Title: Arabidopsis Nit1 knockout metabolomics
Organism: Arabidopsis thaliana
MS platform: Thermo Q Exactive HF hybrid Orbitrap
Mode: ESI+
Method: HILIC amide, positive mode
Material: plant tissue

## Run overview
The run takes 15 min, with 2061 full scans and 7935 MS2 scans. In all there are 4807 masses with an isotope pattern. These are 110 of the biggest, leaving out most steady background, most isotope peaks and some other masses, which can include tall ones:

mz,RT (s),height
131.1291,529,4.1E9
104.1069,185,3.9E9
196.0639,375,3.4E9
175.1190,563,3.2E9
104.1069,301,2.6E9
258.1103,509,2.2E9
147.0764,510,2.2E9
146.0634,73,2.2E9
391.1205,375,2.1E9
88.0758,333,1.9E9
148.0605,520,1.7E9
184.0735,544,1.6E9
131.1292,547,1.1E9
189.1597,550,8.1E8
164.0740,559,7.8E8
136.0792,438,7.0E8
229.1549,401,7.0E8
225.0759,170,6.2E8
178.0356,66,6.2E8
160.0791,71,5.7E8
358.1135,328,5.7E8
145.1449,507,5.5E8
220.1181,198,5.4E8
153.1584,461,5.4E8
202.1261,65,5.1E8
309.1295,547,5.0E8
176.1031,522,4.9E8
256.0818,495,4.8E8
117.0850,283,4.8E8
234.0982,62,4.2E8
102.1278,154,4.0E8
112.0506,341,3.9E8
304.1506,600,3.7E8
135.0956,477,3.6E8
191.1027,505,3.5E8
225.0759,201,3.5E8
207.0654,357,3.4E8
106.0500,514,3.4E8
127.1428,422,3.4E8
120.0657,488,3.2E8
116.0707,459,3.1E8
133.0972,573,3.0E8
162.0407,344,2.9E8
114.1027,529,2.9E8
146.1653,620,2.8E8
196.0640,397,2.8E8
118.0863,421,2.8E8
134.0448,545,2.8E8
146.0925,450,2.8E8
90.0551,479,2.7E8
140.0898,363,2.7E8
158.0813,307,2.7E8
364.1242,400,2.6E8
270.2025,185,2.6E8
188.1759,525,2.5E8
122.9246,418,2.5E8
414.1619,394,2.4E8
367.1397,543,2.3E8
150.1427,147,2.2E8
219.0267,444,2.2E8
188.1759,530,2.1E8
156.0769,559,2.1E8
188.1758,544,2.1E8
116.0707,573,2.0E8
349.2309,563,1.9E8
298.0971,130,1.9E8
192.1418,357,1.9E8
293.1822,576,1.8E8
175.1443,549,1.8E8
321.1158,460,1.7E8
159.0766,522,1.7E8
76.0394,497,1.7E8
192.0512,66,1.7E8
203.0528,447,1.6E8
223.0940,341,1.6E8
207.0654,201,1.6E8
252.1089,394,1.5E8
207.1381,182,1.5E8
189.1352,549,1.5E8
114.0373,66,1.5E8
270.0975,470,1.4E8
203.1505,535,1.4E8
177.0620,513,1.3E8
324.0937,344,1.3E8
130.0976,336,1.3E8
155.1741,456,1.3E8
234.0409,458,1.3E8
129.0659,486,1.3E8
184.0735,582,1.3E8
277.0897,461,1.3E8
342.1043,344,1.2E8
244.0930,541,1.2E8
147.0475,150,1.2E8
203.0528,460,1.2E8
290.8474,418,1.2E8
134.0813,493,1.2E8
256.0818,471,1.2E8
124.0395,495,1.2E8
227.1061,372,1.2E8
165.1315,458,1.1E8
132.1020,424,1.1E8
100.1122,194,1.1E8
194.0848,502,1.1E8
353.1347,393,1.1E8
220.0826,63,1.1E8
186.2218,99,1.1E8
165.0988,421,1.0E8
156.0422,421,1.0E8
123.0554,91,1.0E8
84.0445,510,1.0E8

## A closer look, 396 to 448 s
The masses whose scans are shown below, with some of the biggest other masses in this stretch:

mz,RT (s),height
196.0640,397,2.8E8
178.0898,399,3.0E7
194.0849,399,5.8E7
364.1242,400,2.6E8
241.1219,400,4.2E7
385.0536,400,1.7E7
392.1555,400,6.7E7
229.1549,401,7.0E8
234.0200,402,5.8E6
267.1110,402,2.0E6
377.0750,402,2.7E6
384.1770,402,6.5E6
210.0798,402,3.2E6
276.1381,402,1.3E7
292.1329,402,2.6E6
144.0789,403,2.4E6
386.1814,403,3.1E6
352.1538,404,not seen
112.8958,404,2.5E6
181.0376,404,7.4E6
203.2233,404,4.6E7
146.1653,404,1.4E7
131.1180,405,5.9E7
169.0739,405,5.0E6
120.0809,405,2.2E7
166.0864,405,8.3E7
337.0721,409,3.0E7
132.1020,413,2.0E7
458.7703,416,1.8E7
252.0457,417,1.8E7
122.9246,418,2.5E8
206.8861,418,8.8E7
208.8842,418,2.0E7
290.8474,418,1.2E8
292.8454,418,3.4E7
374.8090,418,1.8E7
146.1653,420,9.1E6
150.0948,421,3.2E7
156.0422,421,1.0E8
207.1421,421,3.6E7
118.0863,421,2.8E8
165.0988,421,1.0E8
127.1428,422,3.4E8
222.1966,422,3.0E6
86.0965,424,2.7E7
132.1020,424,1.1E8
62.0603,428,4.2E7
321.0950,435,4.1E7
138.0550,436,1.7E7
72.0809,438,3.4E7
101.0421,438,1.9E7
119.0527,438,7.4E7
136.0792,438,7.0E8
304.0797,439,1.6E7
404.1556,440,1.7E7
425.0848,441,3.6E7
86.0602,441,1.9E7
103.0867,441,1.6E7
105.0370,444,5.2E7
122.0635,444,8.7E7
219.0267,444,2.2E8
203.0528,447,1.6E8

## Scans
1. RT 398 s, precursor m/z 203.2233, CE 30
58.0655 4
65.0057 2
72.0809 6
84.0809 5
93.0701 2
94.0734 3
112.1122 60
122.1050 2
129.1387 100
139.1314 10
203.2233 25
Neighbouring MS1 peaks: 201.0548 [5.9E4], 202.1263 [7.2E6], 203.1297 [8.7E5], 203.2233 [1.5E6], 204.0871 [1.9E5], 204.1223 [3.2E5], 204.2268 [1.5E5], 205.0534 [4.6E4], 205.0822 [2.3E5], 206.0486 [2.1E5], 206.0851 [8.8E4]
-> Ion C10H27N4+, likely [M+H]+ of C10H26N4; structure open. Estimated probability 0.98.
Peaks:
- 58.0655 = C3H8N+
- 72.0809 = C4H10N+
- 84.0809 = C5H10N+
- 129.1387 = C7H17N2+ (loss of C3H10N2)
- 203.2233 = precursor

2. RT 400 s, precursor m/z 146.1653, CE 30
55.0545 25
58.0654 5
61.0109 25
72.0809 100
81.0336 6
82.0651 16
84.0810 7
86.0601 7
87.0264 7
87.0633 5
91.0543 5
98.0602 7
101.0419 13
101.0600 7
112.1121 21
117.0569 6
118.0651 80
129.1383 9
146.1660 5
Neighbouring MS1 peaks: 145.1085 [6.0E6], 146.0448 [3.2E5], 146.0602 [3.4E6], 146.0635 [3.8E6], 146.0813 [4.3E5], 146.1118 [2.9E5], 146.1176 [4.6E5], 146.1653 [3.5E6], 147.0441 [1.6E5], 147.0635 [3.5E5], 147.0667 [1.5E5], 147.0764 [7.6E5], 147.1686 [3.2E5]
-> [M+H]+ of C7H19N3; probably spermidine, NCCCCNCCCN or a near isomer. The spectrum may be mixed.

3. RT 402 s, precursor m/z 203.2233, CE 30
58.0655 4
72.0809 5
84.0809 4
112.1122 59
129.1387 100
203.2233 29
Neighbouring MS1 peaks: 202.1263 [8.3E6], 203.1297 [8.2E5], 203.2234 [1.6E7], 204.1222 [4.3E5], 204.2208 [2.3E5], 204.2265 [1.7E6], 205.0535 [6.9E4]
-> Ion C10H27N4+, likely [M+H]+ of C10H26N4; structure open. Estimated probability 0.99. Likely class: Organonitrogen compounds.
Peaks:
- 58.0655 = C3H8N+
- 72.0809 = C4H10N+
- 84.0809 = C5H10N+
- 129.1387 = C7H17N2+ (loss of C3H10N2)
- 203.2233 = precursor

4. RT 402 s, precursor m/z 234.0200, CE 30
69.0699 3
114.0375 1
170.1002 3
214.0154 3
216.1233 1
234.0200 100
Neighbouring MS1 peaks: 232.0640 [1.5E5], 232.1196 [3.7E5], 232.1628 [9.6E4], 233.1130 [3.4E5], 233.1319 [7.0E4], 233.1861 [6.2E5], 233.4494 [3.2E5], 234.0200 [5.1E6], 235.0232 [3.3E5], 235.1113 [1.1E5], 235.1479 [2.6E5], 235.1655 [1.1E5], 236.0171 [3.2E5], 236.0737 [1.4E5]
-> Composition C6H13KNO4S+; not identified further. Another ion of the same compound would help confirm this.

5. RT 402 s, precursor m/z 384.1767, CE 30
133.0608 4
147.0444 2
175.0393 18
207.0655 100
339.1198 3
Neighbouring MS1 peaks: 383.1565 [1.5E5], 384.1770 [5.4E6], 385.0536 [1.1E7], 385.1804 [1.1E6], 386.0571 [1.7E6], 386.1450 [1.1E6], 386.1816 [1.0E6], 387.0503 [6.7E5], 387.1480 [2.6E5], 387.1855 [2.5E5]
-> Tentative composition C17H26N3O7+. Estimated probability 0.83.
Peaks:
- 133.0608 = C4H9N2O3+
- 175.0393 = C10H7O3+
- 207.0655 = C11H11O4+

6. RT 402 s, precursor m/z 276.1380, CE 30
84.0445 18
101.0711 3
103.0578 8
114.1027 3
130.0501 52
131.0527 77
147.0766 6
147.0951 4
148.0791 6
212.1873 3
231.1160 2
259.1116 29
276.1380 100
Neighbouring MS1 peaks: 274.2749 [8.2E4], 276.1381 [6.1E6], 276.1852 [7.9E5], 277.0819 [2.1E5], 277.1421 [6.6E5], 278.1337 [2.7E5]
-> Tentative composition C11H22N3O3S+. Estimated probability 0.68.
Peaks:
- 84.0445 = C4H6NO+
- 101.0711 = C4H9N2O+
- 103.0578 = C5H11S+
- 130.0501 = C5H8NO3+
- 131.0527 = C6H11OS+
- 147.0766 = C5H11N2O3+
- 147.0951 = C6H15N2S+
- 148.0791 = C6H14NOS+
- 259.1116 = C11H19N2O3S+ (loss of NH3)
- 276.1380 = precursor

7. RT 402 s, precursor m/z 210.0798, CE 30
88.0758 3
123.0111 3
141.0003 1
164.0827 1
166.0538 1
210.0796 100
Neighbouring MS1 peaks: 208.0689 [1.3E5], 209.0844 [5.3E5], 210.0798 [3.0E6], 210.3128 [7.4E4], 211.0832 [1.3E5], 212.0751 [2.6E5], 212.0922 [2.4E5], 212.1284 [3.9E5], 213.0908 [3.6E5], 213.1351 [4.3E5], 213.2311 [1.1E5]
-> [M+H]+ of C7H15NO4S: 3[N-Morpholino]propane sulfonic acid, O=S(=O)(O)CCCN1CCOCC1. Estimated probability 0.94.
Possible structures for C7H15NO4S [M+H]+ (probability):
- 3[N-Morpholino]propane sulfonic acid, O=S(=O)(O)CCCN1CCOCC1 0.94
- something else 0.06
Peaks:
- 88.0758 = C4H10NO+ from *N1CCOCC1
- 123.0111 = C3H7O3S+ (loss of C4H9NO)
- 166.0538 = C5H12NO3S+ (loss of C2H4O)
- 210.0796 = precursor

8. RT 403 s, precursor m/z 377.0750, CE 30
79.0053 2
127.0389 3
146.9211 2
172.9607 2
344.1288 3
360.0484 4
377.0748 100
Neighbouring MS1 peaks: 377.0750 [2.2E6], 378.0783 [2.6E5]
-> Ion C15H18KN2O7+, likely [M+K]+ of C15H18N2O7; structure open. Another ion of the same compound would help confirm this. Estimated probability 0.93.
Peaks:
- 79.0053 = C4HNO+•
- 127.0389 = C6H7O3+
- 360.0484 = C15H15KNO7+ (loss of NH3)
- 377.0748 = precursor

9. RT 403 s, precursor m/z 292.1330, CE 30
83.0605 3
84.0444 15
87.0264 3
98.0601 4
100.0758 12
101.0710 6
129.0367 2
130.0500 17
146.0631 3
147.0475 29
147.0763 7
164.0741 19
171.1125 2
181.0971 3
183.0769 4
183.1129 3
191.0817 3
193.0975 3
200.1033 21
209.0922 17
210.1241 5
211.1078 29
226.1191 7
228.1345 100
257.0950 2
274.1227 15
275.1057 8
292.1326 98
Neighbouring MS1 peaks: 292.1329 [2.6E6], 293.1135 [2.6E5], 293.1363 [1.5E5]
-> Ion C11H22N3O4S+, likely [M+H]+ of C11H21N3O4S; structure open. Estimated probability 0.85. Likely class: Carboxylic acids and derivatives.
Peaks:
- 84.0444 = C4H6NO+
- 100.0758 = C5H10NO+
- 101.0710 = C4H9N2O+
- 130.0500 = C5H8NO3+
- 147.0475 = C6H11O2S+
- 147.0763 = C5H11N2O3+
- 164.0741 = C6H14NO2S+
- 183.0769 = C8H11N2O3+
- 200.1033 = C8H14N3O3+ (loss of C3H8OS)
- 209.0922 = C10H13N2O3+
- 210.1241 = C10H16N3O2+
- 211.1078 = C10H15N2O3+
- 226.1191 = C10H16N3O3+
- 228.1345 = C10H18N3O3+ (loss of CH4OS)
- 274.1227 = C11H20N3O3S+ (loss of H2O)
- 275.1057 = C11H19N2O4S+ (loss of NH3)
- 292.1326 = precursor

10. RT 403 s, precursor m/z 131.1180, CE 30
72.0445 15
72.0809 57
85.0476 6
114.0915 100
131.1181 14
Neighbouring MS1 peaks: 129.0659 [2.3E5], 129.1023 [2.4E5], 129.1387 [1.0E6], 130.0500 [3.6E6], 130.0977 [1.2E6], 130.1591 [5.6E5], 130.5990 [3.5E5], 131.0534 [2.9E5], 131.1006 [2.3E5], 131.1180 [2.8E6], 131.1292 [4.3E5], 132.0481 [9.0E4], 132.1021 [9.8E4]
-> [M+H]+ of C6H14N2O: N-acetylputrescine, CC(=O)NCCCCN. Estimated probability 1.00. Likely class: Carboximidic acids and derivatives.
Possible structures for C6H14N2O [M+H]+ (probability):
- N-acetylputrescine, CC(=O)NCCCCN 1.00
- something else 0.00
Peaks:
- 72.0445 = C3H6NO+ (loss of C3H9N)
- 72.0809 = C4H10N+ from *CCCCN
- 114.0915 = C6H12NO+ (loss of NH3)
- 131.1181 = precursor

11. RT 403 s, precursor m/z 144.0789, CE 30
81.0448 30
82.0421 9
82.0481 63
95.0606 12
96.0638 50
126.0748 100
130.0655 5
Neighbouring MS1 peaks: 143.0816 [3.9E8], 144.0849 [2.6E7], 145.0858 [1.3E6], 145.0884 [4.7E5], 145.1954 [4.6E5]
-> Low-mass fragments fit 95.0606 C5H7N2+. The spectrum may be mixed.

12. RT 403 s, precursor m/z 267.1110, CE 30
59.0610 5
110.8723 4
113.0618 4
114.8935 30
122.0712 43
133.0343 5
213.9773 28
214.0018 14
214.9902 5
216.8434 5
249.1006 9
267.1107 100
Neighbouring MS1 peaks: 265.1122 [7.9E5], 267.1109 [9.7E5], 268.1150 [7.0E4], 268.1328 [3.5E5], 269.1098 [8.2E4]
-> Composition C11H20KN2O3+; not identified further. Another ion of the same compound would help confirm this.

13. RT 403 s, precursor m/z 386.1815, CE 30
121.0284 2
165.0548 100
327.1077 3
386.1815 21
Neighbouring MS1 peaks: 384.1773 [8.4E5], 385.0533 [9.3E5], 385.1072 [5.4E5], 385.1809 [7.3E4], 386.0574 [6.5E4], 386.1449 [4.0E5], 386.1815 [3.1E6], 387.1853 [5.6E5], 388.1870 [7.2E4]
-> Ion C18H28NO8+, likely [M]+ of C18H28NO8; structure open. Estimated probability 0.96. Likely class: Benzene and substituted derivatives.
Possible structures for C18H28NO8 [M]+ (probability):
- C[N+](C)(C)CCOC(=O)c1ccc(OC2OC(CO)C(O)C(O)C2O)cc1 (in silico) 0.17
- C[N+](C)(C)CCOC(=O)c1ccccc1OC1OC(CO)C(O)C(O)C1O (in silico) 0.04
- something else 0.79
Peaks:
- 165.0548 = C9H9O3+
- 386.1815 = precursor

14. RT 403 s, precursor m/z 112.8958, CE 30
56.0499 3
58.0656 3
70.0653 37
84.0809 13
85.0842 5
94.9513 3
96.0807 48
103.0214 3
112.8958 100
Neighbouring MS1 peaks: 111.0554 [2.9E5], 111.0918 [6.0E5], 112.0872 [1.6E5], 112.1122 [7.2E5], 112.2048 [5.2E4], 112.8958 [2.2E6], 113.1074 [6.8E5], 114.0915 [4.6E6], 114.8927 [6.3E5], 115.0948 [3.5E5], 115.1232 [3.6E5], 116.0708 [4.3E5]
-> Unassigned.

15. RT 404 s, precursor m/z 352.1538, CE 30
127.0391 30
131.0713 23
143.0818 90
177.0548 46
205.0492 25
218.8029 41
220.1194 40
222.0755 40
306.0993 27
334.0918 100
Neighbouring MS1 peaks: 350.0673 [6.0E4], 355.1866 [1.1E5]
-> Low-mass fragments fit 143.0818 C6H11N2O2+, 127.0391 C6H7O3+.

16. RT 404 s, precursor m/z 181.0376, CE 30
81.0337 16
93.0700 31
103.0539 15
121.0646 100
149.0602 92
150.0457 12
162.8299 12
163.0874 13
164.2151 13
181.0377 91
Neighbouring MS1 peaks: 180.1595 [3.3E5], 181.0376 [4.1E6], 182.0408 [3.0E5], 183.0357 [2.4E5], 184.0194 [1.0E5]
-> Composition C6H10KN2O2+; not identified further. Another ion of the same compound would help confirm this.

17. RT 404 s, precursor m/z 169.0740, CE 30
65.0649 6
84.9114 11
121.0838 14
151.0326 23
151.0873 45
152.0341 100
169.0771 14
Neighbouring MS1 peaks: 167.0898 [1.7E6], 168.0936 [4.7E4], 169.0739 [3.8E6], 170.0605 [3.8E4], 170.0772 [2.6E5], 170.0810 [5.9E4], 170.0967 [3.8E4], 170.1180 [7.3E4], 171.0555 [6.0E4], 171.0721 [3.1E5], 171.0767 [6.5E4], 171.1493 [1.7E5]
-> Appears at about the same time as scan 10, and together they fit one molecule, C6H14N2O, as [M+H]+ there and [M+K]+ here. That would make the ion C6H14KN2O+.

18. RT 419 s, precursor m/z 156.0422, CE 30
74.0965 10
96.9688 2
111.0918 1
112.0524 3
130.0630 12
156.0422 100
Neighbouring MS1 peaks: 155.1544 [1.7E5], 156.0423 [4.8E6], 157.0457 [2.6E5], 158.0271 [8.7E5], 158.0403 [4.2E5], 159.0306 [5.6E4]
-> Mass differences fit CO2 to 112.0524, C3H9N to 96.9688.

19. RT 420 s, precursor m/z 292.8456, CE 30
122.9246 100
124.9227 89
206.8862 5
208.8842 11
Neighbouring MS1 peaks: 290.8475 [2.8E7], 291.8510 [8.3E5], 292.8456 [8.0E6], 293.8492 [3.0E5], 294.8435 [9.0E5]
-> Likely inorganic or metal-containing ion. Estimated probability 0.80.

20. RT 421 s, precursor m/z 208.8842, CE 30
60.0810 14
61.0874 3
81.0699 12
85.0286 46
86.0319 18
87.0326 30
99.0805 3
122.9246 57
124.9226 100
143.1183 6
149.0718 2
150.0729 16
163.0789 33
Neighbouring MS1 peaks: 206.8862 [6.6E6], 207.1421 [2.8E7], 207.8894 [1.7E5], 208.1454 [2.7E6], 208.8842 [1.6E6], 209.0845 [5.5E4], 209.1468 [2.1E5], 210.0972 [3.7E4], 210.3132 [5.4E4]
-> Likely inorganic or metal-containing ion. A better scan would help confirm this. Estimated probability 0.78.

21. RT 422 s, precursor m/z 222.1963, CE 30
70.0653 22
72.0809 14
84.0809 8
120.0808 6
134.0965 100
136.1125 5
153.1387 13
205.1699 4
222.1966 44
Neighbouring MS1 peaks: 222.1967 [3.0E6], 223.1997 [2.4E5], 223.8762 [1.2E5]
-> Ion C13H24N3+, likely [M+H]+ of C13H23N3; structure open. Estimated probability 0.94.
Peaks:
- 70.0653 = C4H8N+
- 72.0809 = C4H10N+
- 84.0809 = C5H10N+
- 120.0808 = C8H10N+
- 134.0965 = C9H12N+ (loss of C4H12N2)
- 136.1125 = C9H14N+ (loss of C4H10N2)
- 153.1387 = C9H17N2+ (loss of C4H7N)
- 205.1699 = C13H21N2+ (loss of NH3)
- 222.1966 = precursor

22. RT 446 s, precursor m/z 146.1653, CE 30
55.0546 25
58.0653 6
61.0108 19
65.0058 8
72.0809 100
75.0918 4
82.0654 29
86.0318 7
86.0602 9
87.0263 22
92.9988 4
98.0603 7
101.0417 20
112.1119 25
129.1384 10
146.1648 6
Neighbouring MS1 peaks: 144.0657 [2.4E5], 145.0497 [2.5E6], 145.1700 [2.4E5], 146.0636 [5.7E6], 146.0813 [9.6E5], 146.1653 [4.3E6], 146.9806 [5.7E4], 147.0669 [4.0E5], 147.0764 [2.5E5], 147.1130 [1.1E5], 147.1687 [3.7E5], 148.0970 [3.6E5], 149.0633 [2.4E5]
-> spermidine, NCCCCNCCCN or a close isomer (C7H19N3, [M+H]+). Estimated probability 0.90. Likely class: Organonitrogen compounds.
Possible structures for C7H19N3 [M+H]+ (probability):
- spermidine, NCCCCNCCCN 0.45
- something else 0.55
Peaks:
- 55.0546 = C4H7+
- 58.0653 = C3H8N+ (loss of C4H12N2)
- 72.0809 = C4H10N+ (loss of C3H10N2)
- 129.1384 = C7H17N2+ (loss of NH3)
- 146.1648 = precursor

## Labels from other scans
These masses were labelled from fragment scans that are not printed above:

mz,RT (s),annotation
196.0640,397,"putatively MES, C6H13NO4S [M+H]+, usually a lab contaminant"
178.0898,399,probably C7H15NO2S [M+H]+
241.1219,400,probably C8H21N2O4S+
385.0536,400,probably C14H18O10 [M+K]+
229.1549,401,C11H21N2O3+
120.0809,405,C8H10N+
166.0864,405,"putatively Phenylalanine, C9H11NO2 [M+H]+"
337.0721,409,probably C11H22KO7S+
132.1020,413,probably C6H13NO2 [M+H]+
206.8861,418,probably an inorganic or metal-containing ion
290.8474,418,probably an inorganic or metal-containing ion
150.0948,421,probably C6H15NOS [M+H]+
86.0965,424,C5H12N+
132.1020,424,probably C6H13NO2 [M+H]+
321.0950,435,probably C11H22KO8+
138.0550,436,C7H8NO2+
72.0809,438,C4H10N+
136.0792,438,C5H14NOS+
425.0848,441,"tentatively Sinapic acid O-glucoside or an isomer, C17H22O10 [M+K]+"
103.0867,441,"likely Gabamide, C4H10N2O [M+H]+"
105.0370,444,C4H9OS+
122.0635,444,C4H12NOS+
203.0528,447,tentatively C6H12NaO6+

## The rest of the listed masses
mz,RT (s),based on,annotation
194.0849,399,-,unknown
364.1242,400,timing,probably [M+NH4]+ of the molecule that gives 385.0536 (C14H18O10)
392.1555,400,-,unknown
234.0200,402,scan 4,probably C6H13KNO4S+
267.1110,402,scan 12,probably C11H20KN2O3+
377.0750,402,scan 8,probably C15H18N2O7 [M+K]+
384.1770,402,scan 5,tentatively C17H26N3O7+
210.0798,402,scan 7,"3[N-Morpholino]propane sulfonic acid, C7H15NO4S [M+H]+, usually a lab contaminant"
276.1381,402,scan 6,tentatively C11H22N3O3S+
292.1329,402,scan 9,probably C11H21N3O4S [M+H]+
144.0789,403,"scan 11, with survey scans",probably an isotope peak of 143.0817
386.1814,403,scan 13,probably C18H28NO8 [M]+
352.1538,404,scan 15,unknown
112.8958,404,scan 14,unknown
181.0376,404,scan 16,probably C6H10KN2O2+
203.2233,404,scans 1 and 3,probably C10H26N4 [M+H]+
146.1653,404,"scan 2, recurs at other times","likely spermidine or an isomer, C7H19N3 [M+H]+ (the spectrum may be mixed) (perhaps background, or a peak's tail)"
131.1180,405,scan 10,"N-acetylputrescine, C6H14N2O [M+H]+"
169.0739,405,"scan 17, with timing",probably [M+K]+ of the molecule that gives 131.1180 (N-acetylputrescine)
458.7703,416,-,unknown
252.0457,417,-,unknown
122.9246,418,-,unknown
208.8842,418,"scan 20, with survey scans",probably an isotope peak of 206.8861
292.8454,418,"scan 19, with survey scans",probably an isotope peak of 290.8474
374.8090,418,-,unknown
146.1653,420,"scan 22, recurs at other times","spermidine or an isomer, C7H19N3 [M+H]+ (perhaps background, or a peak's tail)"
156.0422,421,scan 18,unknown
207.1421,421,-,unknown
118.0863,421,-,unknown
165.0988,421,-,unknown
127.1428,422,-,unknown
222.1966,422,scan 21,probably C13H23N3 [M+H]+
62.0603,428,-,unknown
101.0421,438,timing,probably [M+H-H2O]+ of the molecule that gives 136.0792 (C5H10OS)
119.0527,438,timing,probably [M+H]+ of the molecule that gives 136.0792 (C5H10OS)
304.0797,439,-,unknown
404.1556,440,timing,probably [M+NH4]+ of the molecule that gives 425.0848 (tentatively Sinapic acid O-glucoside or an isomer)
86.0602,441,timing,probably [M+H-NH3]+ of the molecule that gives 103.0867 (likely Gabamide)
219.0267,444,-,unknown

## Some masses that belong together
- At 400 s, 2 masses probably come from one molecule, C14H18O10: 385.0536 [M+K]+ and 364.1242 [M+NH4]+.
- At 405 s, 2 masses probably come from one molecule, N-acetylputrescine (C6H14N2O): 131.1180 [M+H]+ and 169.0739 [M+K]+.
- At 438 s, 3 masses probably come from one molecule, C5H10OS: 136.0792 [M+NH4]+, 119.0527 [M+H]+ and 101.0421 [M+H-H2O]+.
- At 441 s, 2 masses probably come from one molecule, tentatively Sinapic acid O-glucoside or an isomer (C17H22O10): 425.0848 [M+K]+ and 404.1556 [M+NH4]+.
- At 441 s, 2 masses probably come from one molecule, likely Gabamide (C4H10N2O): 103.0867 [M+H]+ and 86.0602 [M+H-NH3]+.